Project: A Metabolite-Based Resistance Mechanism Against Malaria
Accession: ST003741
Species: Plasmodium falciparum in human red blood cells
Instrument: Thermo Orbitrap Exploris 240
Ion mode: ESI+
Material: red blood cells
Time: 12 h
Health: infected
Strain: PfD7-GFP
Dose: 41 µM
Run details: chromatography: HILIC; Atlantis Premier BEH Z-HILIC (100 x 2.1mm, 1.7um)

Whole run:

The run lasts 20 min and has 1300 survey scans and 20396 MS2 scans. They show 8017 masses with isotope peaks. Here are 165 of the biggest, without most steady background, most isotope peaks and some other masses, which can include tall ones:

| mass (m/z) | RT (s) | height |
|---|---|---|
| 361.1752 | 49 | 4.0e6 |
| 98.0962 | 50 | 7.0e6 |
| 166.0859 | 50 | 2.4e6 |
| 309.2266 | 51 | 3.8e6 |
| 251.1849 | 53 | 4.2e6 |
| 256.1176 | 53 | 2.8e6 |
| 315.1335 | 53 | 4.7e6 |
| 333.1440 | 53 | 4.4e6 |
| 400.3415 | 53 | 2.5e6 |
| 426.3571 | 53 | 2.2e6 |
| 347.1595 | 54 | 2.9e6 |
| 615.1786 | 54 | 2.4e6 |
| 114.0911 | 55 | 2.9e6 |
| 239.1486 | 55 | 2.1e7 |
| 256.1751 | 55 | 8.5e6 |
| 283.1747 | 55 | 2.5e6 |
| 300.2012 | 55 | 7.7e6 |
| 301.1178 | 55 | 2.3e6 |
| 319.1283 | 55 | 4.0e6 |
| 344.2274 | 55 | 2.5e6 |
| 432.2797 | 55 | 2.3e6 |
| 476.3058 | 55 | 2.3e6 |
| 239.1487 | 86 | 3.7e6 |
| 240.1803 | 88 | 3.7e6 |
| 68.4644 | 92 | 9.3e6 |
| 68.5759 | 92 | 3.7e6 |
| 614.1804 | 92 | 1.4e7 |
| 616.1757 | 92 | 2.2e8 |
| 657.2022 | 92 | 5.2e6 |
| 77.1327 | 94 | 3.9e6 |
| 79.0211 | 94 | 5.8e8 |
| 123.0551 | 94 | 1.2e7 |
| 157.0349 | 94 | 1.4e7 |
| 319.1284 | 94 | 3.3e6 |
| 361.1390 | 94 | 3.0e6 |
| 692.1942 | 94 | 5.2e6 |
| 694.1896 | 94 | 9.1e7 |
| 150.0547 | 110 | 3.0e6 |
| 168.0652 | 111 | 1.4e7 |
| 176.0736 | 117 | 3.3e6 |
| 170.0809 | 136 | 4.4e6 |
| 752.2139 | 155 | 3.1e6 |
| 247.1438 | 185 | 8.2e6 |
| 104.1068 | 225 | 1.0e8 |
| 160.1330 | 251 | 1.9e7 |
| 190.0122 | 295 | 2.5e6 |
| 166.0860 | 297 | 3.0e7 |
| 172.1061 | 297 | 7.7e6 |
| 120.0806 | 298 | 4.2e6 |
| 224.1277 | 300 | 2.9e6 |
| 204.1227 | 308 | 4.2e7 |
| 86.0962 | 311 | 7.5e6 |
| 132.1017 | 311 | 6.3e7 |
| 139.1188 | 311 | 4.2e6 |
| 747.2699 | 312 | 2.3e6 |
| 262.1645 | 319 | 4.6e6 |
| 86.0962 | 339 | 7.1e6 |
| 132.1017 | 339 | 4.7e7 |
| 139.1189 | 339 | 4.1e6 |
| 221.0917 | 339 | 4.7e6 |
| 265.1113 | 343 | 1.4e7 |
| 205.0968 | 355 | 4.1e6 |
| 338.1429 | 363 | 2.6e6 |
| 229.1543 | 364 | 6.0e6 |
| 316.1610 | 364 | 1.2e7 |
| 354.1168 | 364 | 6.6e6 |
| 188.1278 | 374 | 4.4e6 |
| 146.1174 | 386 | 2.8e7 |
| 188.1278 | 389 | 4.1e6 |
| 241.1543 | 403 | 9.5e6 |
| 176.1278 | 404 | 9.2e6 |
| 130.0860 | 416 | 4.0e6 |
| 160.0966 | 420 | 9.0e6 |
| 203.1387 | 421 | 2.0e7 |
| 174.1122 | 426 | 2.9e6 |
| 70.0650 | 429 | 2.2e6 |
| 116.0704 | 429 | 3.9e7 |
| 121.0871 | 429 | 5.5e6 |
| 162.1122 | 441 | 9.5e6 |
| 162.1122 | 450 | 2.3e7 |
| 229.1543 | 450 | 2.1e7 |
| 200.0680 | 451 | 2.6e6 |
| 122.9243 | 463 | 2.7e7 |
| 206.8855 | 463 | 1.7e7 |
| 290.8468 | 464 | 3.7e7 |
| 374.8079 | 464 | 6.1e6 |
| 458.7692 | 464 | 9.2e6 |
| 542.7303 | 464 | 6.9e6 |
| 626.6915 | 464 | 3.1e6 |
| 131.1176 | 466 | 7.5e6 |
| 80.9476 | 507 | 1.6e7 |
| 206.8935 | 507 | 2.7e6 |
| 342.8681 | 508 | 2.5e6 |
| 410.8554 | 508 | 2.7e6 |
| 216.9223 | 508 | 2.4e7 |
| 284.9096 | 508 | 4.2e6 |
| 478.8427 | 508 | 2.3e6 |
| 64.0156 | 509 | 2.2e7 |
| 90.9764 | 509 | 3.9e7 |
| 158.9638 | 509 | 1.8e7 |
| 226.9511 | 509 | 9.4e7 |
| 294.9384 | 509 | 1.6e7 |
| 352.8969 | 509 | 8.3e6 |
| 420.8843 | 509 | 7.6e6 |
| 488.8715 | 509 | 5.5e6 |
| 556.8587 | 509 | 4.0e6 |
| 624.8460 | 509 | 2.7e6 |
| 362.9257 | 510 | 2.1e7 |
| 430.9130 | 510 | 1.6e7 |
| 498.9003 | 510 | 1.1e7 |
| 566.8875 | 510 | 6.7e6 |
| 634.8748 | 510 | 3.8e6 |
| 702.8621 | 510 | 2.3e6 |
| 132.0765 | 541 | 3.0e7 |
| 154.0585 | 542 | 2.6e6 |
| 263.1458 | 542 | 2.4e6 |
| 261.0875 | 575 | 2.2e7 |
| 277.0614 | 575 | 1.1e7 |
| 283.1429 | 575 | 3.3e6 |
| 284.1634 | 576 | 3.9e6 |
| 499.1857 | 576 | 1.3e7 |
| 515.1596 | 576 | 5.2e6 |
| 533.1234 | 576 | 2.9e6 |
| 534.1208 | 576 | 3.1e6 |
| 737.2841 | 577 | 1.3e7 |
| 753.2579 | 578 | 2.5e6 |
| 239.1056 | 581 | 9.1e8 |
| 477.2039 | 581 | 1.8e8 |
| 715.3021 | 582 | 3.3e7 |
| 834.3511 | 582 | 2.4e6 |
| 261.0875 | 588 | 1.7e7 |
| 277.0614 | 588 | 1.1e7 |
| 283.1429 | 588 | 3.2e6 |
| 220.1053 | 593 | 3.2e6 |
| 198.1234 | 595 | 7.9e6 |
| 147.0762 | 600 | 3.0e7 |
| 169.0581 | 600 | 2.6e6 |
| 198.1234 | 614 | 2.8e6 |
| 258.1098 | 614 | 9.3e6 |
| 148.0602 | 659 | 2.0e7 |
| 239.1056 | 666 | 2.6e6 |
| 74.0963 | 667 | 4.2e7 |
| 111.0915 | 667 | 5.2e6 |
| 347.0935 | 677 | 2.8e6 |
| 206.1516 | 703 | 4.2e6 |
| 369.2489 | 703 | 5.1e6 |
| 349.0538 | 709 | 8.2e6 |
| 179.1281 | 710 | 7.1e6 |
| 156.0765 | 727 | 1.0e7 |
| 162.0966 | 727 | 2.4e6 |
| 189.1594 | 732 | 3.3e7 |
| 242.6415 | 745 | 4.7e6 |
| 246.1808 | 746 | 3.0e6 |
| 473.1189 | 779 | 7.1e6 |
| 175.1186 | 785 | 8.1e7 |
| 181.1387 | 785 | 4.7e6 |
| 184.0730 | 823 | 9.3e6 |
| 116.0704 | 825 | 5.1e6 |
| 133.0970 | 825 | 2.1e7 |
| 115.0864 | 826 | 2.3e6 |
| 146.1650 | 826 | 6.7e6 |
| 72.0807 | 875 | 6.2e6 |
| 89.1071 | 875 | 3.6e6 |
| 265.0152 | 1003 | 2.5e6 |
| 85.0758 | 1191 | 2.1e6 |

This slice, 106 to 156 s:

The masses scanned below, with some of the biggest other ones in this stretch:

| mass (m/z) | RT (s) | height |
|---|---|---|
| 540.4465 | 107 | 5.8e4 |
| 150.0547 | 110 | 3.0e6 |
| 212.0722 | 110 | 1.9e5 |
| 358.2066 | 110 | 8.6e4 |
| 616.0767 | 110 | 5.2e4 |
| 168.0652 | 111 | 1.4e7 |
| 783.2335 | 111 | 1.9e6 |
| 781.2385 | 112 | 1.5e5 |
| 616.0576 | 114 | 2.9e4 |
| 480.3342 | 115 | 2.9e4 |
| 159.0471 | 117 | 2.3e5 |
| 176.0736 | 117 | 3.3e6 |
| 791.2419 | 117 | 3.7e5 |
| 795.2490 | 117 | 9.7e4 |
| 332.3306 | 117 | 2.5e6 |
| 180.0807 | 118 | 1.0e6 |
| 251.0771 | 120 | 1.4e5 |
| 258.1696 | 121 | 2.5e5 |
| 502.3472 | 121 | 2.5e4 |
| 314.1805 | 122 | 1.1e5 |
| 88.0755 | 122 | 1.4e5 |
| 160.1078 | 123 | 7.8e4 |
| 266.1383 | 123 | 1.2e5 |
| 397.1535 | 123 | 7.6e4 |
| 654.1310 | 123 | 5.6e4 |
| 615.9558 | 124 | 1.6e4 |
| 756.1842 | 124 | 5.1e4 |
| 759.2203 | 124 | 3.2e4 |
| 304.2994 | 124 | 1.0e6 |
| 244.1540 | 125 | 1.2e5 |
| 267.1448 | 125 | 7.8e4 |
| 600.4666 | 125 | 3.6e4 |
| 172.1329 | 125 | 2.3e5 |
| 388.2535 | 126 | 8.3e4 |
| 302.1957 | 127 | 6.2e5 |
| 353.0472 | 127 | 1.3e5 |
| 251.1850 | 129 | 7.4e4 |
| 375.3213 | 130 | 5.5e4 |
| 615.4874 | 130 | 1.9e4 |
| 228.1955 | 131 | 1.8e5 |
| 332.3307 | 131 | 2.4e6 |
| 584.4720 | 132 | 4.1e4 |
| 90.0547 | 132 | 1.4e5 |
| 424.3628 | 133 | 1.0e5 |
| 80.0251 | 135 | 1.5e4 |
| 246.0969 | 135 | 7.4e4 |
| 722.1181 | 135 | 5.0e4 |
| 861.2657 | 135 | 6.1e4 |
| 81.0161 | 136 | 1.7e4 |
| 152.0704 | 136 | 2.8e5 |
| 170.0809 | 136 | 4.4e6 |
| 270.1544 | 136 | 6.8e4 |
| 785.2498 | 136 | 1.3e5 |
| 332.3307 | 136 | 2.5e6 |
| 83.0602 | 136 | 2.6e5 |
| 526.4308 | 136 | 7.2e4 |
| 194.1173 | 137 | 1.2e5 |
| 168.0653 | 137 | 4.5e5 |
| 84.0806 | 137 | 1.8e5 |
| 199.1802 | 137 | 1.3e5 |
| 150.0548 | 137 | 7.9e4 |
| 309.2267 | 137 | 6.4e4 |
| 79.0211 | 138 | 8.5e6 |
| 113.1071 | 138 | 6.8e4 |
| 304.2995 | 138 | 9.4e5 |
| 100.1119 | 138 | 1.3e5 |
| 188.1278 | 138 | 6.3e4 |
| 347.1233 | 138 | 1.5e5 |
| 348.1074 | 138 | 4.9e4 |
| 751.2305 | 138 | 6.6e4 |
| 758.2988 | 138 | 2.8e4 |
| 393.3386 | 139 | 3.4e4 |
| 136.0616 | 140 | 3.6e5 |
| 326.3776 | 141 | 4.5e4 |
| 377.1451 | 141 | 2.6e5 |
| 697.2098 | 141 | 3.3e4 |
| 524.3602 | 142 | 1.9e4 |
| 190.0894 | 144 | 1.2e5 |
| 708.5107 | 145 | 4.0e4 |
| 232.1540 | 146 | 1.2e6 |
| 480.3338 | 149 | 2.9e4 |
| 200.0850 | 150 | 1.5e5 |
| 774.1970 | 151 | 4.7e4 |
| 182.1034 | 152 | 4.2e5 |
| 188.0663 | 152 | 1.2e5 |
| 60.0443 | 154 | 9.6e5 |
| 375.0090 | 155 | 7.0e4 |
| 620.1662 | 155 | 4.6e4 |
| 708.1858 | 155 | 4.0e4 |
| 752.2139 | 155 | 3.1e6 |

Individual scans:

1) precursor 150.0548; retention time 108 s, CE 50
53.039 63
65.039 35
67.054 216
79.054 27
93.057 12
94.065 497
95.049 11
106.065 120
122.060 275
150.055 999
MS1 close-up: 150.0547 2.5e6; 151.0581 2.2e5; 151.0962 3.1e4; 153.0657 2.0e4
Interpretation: Ion formula C8H8NO2+; adduct and structure open. Confidence 1.00. Class: Pyridines and derivatives.
Annotated peaks:
- 53.039 C4H5+ (C4H3NO2 lost)
- 65.039 C5H5+ (C3H3NO2 lost)
- 67.054 C5H7+ (C3HNO2 lost)
- 79.054 C6H7+ (C2HNO2 lost)
- 94.065 C6H8N+ (C2O2 lost)
- 106.065 C7H8N+ (CO2 lost)
- 122.060 C7H8NO+ (CO lost)
- 150.055 C8H8NO2+ precursor

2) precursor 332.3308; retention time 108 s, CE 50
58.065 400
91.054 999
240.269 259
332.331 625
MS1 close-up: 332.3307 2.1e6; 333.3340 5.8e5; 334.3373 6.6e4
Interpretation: Ion formula C23H42N+; adduct and structure open. Confidence 1.00. Class: Benzene and substituted derivatives.
Annotated peaks:
- 58.065 C3H8N+
- 91.054 C7H7+
- 240.269 C16H34N+ (C7H8 lost)
- 332.331 C23H42N+ precursor

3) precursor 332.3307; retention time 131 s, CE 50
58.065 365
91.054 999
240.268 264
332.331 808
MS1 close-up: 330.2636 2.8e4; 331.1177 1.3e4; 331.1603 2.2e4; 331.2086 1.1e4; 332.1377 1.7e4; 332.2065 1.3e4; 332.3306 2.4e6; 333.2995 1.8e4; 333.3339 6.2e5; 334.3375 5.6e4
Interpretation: [M]+ of C23H42N: Benzyl-dimethyl-tetradecylammonium, CCCCCCCCCCCCCC[N+](C)(C)Cc1ccccc1, or an isomer much like it. Confidence 0.97. Class: Benzene and substituted derivatives.
Annotated peaks:
- 58.065 C3H8N+
- 91.054 C7H7+
- 240.268 C16H34N+ (C7H8 lost)
- 332.331 C23H42N+ precursor

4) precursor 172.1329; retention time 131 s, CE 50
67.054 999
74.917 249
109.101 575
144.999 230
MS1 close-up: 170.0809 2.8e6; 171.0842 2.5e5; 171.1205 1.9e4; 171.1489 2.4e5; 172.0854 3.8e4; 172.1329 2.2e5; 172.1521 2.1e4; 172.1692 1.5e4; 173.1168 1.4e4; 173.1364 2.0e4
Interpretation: Ion formula C9H18NO2+; adduct and structure open. Confidence 0.99.
Annotated peaks:
- 67.054 C5H7+ (C4H11NO2 lost)
- 109.101 C8H13+ (CH5NO2 lost)

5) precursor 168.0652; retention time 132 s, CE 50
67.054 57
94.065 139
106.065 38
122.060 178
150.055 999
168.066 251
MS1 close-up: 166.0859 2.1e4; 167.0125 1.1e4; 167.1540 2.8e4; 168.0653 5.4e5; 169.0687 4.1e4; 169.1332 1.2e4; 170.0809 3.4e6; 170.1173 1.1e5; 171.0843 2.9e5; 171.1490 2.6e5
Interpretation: Likely formula C8H9NO3 ([M+H]+, ion C8H10NO3+). Confidence 1.00.
Structure candidates for C8H9NO3 [M+H]+, most likely first:
- Pyridoxal, Cc1ncc(CO)c(C=O)c1O, p=0.15
- not listed, p=0.85
Annotated peaks:
- 67.054 C5H7+ (C3H3NO3 lost)
- 94.065 C6H8N+ (C2H2O3 lost)
- 122.060 C7H8NO+ (CH2O2 lost)
- 150.055 C8H8NO2+ (H2O lost)
- 168.066 C8H10NO3+ precursor

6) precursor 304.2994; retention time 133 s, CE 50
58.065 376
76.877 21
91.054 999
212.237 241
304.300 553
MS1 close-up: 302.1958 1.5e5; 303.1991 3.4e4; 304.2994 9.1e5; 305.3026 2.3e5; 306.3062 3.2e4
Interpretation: [M]+ of C21H38N: Benzododecinium, CCCCCCCCCCCC[N+](C)(C)Cc1ccccc1, or an isomer much like it. Confidence 0.97. Class: Benzene and substituted derivatives.
Annotated peaks:
- 58.065 C3H8N+
- 91.054 C7H7+
- 212.237 C14H30N+ (C7H8 lost)
- 304.300 C21H38N+ precursor

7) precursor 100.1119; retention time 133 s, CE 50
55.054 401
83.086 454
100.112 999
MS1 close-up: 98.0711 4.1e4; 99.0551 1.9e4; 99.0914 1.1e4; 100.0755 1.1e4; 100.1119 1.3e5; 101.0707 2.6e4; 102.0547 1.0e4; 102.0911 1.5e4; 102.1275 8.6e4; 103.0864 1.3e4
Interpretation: Ion formula C6H14N+; adduct and structure open. Confidence 1.00.
Annotated peaks:
- 55.054 C4H7+ (C2H7N lost)
- 83.086 C6H11+ (NH3 lost)
- 100.112 C6H14N+ precursor

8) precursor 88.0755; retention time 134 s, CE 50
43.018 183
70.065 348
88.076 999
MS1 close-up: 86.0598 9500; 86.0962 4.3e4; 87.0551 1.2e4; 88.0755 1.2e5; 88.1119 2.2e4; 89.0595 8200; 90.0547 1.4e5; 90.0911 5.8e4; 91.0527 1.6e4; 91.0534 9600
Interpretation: Ion formula C4H10NO+; adduct and structure open. Possibly formed in the source. Confidence 1.00.
Annotated peaks:
- 43.018 C2H3O+ (C2H7N lost)
- 70.065 C4H8N+ (H2O lost)
- 88.076 C4H10NO+ precursor

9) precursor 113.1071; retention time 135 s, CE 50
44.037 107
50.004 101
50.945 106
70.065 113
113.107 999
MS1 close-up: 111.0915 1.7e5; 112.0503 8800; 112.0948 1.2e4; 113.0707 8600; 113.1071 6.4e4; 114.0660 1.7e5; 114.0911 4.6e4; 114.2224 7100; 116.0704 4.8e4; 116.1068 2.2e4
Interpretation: Likely formula C6H12N2 ([M+H]+, ion C6H13N2+). Confidence 0.75.
Structure candidates for C6H12N2 [M+H]+, most likely first:
- 5-ethyl-2-methyl-2,5-dihydro-1H-imidazole, CCC1C=NC(C)N1, p=0.07
- 2,5-dimethyl-1,2,3,4-tetrahydropyrimidine, CC1=CNC(C)NC1, p=0.03
- not listed, p=0.90
Annotated peaks:
- 70.065 C4H8N+ (C2H5N lost)
- 113.107 C6H13N2+ precursor

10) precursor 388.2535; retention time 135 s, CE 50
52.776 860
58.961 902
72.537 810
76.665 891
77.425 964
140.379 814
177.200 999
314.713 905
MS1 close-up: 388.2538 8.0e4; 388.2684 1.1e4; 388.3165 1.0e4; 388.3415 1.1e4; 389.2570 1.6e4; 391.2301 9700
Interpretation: Best ion formula, uncertain: C16H38NO9+. This scan alone may not settle the call. Some main peaks are unassigned, so the spectrum may be mixed.

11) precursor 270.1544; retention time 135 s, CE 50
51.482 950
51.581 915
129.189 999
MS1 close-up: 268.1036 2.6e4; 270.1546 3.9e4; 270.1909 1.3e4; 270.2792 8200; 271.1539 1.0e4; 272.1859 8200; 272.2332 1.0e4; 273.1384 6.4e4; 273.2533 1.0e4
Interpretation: Best ion formula, uncertain: C10H24NO7+. Another ion of the same compound would help confirm this. Some main peaks are unassigned, so the spectrum may be mixed.

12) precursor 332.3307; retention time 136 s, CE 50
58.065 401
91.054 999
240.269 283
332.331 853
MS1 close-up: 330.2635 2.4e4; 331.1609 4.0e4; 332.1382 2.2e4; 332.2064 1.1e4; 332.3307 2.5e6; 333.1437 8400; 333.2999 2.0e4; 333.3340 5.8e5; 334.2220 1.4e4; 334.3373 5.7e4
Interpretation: Ion formula C23H42N+; adduct and structure open. Confidence 1.00. Class: Benzene and substituted derivatives.
Annotated peaks:
- 58.065 C3H8N+
- 91.054 C7H7+
- 240.269 C16H34N+ (C7H8 lost)
- 332.331 C23H42N+ precursor

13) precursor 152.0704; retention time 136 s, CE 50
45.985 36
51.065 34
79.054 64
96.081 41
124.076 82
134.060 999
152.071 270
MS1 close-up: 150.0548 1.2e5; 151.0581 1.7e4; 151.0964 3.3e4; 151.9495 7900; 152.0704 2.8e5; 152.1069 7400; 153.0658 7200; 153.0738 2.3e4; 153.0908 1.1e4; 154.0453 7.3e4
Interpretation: Ion formula C8H10NO2+; adduct and structure open. Confidence 1.00.
Annotated peaks:
- 79.054 C6H7+ (C2H3NO2 lost)
- 96.081 C6H10N+ (C2O2 lost)
- 124.076 C7H10NO+ (CO lost)
- 134.060 C8H8NO+ (H2O lost)
- 152.071 C8H10NO2+ precursor

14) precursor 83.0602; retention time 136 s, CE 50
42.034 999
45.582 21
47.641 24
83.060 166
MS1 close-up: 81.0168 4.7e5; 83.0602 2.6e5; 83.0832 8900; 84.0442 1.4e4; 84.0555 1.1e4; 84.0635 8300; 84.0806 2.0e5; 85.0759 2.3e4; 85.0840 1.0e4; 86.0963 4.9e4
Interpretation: Ion formula C4H7N2+; adduct and structure open. This scan alone may not settle the call. Confidence 0.98.
Annotated peaks:
- 42.034 C2H4N+ (C2H3N lost)
- 83.060 C4H7N2+ precursor

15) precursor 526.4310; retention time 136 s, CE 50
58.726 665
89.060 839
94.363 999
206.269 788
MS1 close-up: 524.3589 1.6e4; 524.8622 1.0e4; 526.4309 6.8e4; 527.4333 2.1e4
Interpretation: Best ion formula, uncertain: C27H60NO8+. This scan alone may not settle the call. Some main peaks are unassigned, so the spectrum may be mixed.

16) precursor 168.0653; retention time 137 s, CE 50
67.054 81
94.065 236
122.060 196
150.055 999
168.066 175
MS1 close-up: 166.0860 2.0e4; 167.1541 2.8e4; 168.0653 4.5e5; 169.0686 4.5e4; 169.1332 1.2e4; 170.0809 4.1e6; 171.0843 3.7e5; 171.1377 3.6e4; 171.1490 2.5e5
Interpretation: Likely formula C8H9NO3 ([M+H]+, ion C8H10NO3+). Confidence 1.00. Class: Pyridines and derivatives.
Structure candidates for C8H9NO3 [M+H]+, most likely first:
- Pyridoxal, Cc1ncc(CO)c(C=O)c1O, p=0.15
- not listed, p=0.85
Annotated peaks:
- 67.054 C5H7+ (C3H3NO3 lost)
- 94.065 C6H8N+ (C2H2O3 lost)
- 122.060 C7H8NO+ (CH2O2 lost)
- 150.055 C8H8NO2+ (H2O lost)
- 168.066 C8H10NO3+ precursor

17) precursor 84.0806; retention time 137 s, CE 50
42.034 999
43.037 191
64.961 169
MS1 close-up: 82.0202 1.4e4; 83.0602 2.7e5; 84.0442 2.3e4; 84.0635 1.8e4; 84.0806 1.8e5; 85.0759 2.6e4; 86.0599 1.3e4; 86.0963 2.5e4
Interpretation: Ion formula C5H10N+; adduct and structure open. Possibly formed in the source. Confidence 1.00.
Annotated peaks:
- 42.034 C2H4N+ (C3H6 lost)

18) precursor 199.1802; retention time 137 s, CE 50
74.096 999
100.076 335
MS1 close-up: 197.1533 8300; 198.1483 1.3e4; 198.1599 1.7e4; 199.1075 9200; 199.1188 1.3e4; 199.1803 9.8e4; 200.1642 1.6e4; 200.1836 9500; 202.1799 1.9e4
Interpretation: Likely formula C11H22N2O ([M+H]+, ion C11H23N2O+). Confidence 0.89. Class: Organic carbonic acids and derivatives.
Structure candidates for C11H22N2O [M+H]+, most likely first:
- 3-cyclohexyl-1,1-diethylurea, CCN(CC)C(=O)NC1CCCCC1, p=0.22
- not listed, p=0.78
Annotated peaks:
- 74.096 C4H12N+ (C7H11NO lost)
- 100.076 C5H10NO+ (C6H13N lost)

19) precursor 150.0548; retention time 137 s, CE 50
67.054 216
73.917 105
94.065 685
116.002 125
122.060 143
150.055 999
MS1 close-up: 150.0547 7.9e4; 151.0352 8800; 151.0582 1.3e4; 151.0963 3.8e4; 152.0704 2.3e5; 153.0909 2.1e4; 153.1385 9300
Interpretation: Ion formula C8H8NO2+; adduct and structure open. Confidence 1.00.
Annotated peaks:
- 67.054 C5H7+ (C3HNO2 lost)
- 94.065 C6H8N+ (C2O2 lost)
- 122.060 C7H8NO+ (CO lost)
- 150.055 C8H8NO2+ precursor

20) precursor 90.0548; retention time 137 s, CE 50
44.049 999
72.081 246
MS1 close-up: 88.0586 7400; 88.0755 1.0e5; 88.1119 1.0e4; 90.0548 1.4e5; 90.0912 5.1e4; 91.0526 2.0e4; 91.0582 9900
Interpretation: Tentatively Alanine, CC(N)C(=O)O (C3H7NO2, [M+H]+). Confidence 0.51. Class: Carboxylic acids and derivatives.
Structure candidates for C3H7NO2 [M+H]+, most likely first:
- Alanine, CC(N)C(=O)O, p=0.51
- Sarcosine, CNCC(=O)O, p=0.13
- not listed, p=0.36
Annotated peaks:
- 44.049 C2H6N+ (CH2O2 lost)

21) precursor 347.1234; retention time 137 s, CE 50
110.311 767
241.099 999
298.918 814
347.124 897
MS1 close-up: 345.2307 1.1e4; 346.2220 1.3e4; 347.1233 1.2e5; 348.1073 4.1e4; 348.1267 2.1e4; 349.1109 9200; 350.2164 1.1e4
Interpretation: Best ion formula, uncertain: C17H19N2O6+. This scan alone may not settle the call.

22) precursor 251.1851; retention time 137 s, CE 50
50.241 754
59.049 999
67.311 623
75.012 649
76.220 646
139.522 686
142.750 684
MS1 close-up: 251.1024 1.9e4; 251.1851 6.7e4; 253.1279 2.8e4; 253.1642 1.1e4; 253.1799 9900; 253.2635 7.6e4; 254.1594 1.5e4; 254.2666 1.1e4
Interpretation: Best ion formula, uncertain: C12H27O5+. This scan alone may not settle the call. Some main peaks are unassigned, so the spectrum may be mixed.

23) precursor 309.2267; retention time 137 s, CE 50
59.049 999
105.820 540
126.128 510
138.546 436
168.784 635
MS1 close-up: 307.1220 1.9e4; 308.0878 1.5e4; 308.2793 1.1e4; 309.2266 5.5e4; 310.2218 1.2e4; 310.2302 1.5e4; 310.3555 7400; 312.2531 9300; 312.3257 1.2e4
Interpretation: Ion formula C15H33O6+; adduct and structure open. This scan alone may not settle the call. Some main peaks are unassigned, so the spectrum may be mixed.

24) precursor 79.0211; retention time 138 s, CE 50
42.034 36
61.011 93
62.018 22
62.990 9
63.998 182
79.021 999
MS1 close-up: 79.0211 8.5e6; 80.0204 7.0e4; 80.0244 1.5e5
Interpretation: [M+H]+ of C2H6OS, probably Dimethyl sulfoxide, C[S+](C)[O-]. Confidence 0.89.
Structure candidates for C2H6OS [M+H]+, most likely first:
- Dimethyl sulfoxide, C[S+](C)[O-], p=0.89
- not listed, p=0.11
Annotated peaks:
- 61.011 C2H5S+ (H2O lost)
- 62.990 CH3OS+ (CH4 lost)
- 79.021 C2H7OS+ precursor

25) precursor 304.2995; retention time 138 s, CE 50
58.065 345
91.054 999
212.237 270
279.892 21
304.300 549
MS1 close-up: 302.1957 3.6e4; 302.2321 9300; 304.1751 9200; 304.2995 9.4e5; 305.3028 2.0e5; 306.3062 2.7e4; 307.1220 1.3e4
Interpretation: Ion formula C21H38N+; adduct and structure open. Confidence 1.00. Class: Benzene and substituted derivatives.
Annotated peaks:
- 58.065 C3H8N+
- 91.054 C7H7+
- 212.237 C14H30N+ (C7H8 lost)
- 304.300 C21H38N+ precursor

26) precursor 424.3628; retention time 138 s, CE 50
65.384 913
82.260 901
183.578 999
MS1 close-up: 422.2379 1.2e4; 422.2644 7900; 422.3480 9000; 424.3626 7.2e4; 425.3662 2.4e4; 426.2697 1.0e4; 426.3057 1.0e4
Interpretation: Best ion formula, uncertain: C22H50NO6+. This scan alone may not settle the call. Some main peaks are unassigned, so the spectrum may be mixed.

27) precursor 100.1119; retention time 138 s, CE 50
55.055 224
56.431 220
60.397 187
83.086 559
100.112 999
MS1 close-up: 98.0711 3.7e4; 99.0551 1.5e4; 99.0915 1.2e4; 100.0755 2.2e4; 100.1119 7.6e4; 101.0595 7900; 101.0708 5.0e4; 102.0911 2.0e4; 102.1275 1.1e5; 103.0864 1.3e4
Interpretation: Ion formula C6H14N+; adduct and structure open. Confidence 1.00.
Annotated peaks:
- 55.055 C4H7+ (C2H7N lost)
- 83.086 C6H11+ (NH3 lost)
- 100.112 C6H14N+ precursor

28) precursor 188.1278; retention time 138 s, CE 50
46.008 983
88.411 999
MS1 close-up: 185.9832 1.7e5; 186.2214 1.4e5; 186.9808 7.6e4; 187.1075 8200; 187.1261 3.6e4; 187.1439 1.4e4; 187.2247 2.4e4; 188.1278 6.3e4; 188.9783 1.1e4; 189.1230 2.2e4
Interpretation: Best ion formula, uncertain: C9H18NO3+. This scan alone may not settle the call. Some main peaks are unassigned, so the spectrum may be mixed.

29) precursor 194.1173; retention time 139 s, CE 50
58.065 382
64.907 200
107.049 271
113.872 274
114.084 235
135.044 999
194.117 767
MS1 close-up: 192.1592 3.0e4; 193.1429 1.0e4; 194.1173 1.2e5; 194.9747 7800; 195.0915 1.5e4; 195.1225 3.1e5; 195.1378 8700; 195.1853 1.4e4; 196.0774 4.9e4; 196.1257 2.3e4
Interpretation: Precursor loses C3H9N to 135.044.

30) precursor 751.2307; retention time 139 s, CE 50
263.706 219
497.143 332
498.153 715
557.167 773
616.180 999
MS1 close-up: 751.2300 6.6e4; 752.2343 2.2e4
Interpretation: Tentative formulas, best first: C30H44N2O18P+ 0.13.

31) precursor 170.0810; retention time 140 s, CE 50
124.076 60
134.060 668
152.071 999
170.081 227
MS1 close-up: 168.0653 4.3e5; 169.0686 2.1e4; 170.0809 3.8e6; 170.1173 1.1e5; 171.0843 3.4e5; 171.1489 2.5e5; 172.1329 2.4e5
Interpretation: Level 2: pyridoxine | C8H11NO3 | [M+H]+ | Cc1ncc(CO)c(CO)c1O.
Annotated peaks:
- 124.076 C7H10NO+ (CH2O2 lost)
- 134.060 C8H8NO+ (2 H2O lost)
- 152.071 C8H10NO2+ (H2O lost)
- 170.081 C8H12NO3+ precursor

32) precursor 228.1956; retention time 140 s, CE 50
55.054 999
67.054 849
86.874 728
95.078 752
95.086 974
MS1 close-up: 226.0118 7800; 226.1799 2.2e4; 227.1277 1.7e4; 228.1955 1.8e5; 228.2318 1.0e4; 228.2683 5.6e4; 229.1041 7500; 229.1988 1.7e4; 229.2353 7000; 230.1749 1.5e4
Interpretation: Ion formula C13H26NO2+; adduct and structure open. Confidence 0.99.
Annotated peaks:
- 55.054 C4H7+ (C9H19NO2 lost)
- 67.054 C5H7+ (C8H19NO2 lost)
- 95.086 C7H11+ (C6H15NO2 lost)

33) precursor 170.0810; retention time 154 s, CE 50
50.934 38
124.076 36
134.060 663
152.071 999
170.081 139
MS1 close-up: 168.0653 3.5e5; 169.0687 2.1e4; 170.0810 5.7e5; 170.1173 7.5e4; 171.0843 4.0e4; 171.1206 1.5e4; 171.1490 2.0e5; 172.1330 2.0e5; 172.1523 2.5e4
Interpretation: [M+H]+ of C8H11NO3: pyridoxine, Cc1ncc(CO)c(CO)c1O. Confidence 0.90. Class: Pyridines and derivatives.
Structure candidates for C8H11NO3 [M+H]+, most likely first:
- pyridoxine, Cc1ncc(CO)c(CO)c1O, p=0.90
- not listed, p=0.10
Annotated peaks:
- 134.060 C8H8NO+ (2 H2O lost)
- 152.071 C8H10NO2+ (H2O lost)
- 170.081 C8H12NO3+ precursor

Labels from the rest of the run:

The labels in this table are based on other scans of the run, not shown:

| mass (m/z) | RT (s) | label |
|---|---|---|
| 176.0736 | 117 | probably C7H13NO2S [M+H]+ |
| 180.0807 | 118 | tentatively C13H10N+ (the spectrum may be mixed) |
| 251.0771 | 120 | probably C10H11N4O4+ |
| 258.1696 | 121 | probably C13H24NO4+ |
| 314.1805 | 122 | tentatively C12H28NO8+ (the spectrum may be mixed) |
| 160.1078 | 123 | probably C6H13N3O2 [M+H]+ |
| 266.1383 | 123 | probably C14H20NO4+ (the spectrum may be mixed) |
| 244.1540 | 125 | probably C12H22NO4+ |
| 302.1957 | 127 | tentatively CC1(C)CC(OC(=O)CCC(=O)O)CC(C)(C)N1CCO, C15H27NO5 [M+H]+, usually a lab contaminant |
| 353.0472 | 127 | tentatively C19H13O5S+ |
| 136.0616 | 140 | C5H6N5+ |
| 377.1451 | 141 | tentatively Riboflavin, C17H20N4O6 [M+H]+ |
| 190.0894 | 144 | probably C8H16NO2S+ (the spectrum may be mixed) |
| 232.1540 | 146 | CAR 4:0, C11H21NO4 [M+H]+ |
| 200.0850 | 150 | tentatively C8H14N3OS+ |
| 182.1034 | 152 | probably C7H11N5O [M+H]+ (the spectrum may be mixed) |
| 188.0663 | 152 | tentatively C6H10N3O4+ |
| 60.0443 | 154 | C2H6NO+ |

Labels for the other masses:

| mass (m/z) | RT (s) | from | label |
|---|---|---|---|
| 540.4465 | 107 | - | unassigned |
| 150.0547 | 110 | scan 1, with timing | probably [M+H-H2O]+ of the molecule that gives 168.0652 (C8H9NO3) |
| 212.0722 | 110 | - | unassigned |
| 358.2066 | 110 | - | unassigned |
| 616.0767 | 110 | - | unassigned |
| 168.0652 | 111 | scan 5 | probably C8H9NO3 [M+H]+ |
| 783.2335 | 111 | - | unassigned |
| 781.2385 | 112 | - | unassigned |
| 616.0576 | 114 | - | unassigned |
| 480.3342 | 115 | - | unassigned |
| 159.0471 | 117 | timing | probably [M+H-NH3]+ of the molecule that gives 176.0736 (C7H13NO2S) |
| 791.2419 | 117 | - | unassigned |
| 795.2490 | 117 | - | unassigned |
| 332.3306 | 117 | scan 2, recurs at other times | C23H42N+ (perhaps background, or a peak's tail) |
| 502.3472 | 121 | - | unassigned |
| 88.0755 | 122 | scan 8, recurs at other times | C4H10NO+ (perhaps background, or a peak's tail) |
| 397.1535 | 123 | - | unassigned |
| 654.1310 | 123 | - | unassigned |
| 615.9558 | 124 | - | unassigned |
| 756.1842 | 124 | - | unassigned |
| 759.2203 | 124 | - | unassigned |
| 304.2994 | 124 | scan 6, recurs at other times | Benzododecinium or an isomer, C21H38N [M]+, usually a lab contaminant (perhaps background, or a peak's tail) |
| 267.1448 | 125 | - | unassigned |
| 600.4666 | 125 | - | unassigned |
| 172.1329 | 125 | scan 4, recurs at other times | C9H18NO2+ (perhaps background, or a peak's tail) |
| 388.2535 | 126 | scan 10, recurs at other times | tentatively C16H38NO9+ (the spectrum may be mixed) (perhaps background, or a peak's tail) |
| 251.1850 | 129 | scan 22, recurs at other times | tentatively C12H27O5+ (the spectrum may be mixed) (perhaps background, or a peak's tail) |
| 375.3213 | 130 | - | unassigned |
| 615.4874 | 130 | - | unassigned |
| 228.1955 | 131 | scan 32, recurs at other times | C13H26NO2+ (perhaps background, or a peak's tail) |
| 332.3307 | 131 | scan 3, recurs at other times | Benzyl-dimethyl-tetradecylammonium or an isomer, C23H42N [M]+, usually a lab contaminant (perhaps background, or a peak's tail) |
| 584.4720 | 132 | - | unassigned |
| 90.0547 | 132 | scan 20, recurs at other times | tentatively Alanine, C3H7NO2 [M+H]+ (perhaps background, or a peak's tail) |
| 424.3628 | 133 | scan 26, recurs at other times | tentatively C22H50NO6+ (the spectrum may be mixed) (perhaps background, or a peak's tail) |
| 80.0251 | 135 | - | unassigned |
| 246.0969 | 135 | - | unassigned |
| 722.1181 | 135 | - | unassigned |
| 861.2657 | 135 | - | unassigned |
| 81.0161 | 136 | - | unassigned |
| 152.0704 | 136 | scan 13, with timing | probably [M+H-H2O]+ of the molecule that gives 170.0809 (putatively pyridoxine) |
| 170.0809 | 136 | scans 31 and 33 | putatively pyridoxine, C8H11NO3 [M+H]+ |
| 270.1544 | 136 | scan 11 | tentatively C10H24NO7+ (the spectrum may be mixed) |
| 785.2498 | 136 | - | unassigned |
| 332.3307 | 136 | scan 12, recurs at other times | C23H42N+ (perhaps background, or a peak's tail) |
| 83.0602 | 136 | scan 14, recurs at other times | probably C4H7N2+ (perhaps background, or a peak's tail) |
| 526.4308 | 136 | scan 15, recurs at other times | tentatively C27H60NO8+ (the spectrum may be mixed) (perhaps background, or a peak's tail) |
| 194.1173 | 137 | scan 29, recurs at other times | unassigned (perhaps background, or a peak's tail) |
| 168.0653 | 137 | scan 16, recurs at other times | probably C8H9NO3 [M+H]+ (perhaps background, or a peak's tail) |
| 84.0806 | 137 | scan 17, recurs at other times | C5H10N+ (perhaps background, or a peak's tail) |
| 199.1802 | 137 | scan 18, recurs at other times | probably C11H22N2O [M+H]+ (perhaps background, or a peak's tail) |
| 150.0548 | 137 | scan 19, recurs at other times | C8H8NO2+ (perhaps background, or a peak's tail) |
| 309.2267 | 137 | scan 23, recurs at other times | probably C15H33O6+ (the spectrum may be mixed) (perhaps background, or a peak's tail) |
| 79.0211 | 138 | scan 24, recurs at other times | likely Dimethyl sulfoxide, C2H6OS [M+H]+, usually a lab contaminant (perhaps background, or a peak's tail) |
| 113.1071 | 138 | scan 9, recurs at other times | probably C6H12N2 [M+H]+ (perhaps background, or a peak's tail) |
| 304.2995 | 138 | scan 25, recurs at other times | C21H38N+ (perhaps background, or a peak's tail) |
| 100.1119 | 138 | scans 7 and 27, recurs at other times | C6H14N+ (perhaps background, or a peak's tail) |
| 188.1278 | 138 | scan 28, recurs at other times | tentatively C9H18NO3+ (the spectrum may be mixed) (perhaps background, or a peak's tail) |
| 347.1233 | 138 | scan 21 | tentatively C17H19N2O6+ |
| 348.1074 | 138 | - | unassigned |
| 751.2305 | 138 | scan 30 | unassigned |
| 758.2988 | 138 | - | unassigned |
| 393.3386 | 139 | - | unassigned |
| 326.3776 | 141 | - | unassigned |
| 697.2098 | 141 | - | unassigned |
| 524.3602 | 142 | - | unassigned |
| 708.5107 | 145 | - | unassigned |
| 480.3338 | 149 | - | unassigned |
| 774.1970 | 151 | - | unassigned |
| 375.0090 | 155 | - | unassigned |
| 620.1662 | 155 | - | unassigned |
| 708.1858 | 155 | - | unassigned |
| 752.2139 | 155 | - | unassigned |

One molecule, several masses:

- At 111 s, 2 masses probably come from one molecule, C8H9NO3: 168.0652 [M+H]+ and 150.0547 [M+H-H2O]+.
- At 117 s, 2 masses probably come from one molecule, C7H13NO2S: 176.0736 [M+H]+ and 159.0471 [M+H-NH3]+.
- At 136 s, 2 masses probably come from one molecule, putatively pyridoxine (C8H11NO3): 170.0809 [M+H]+ and 152.0704 [M+H-H2O]+.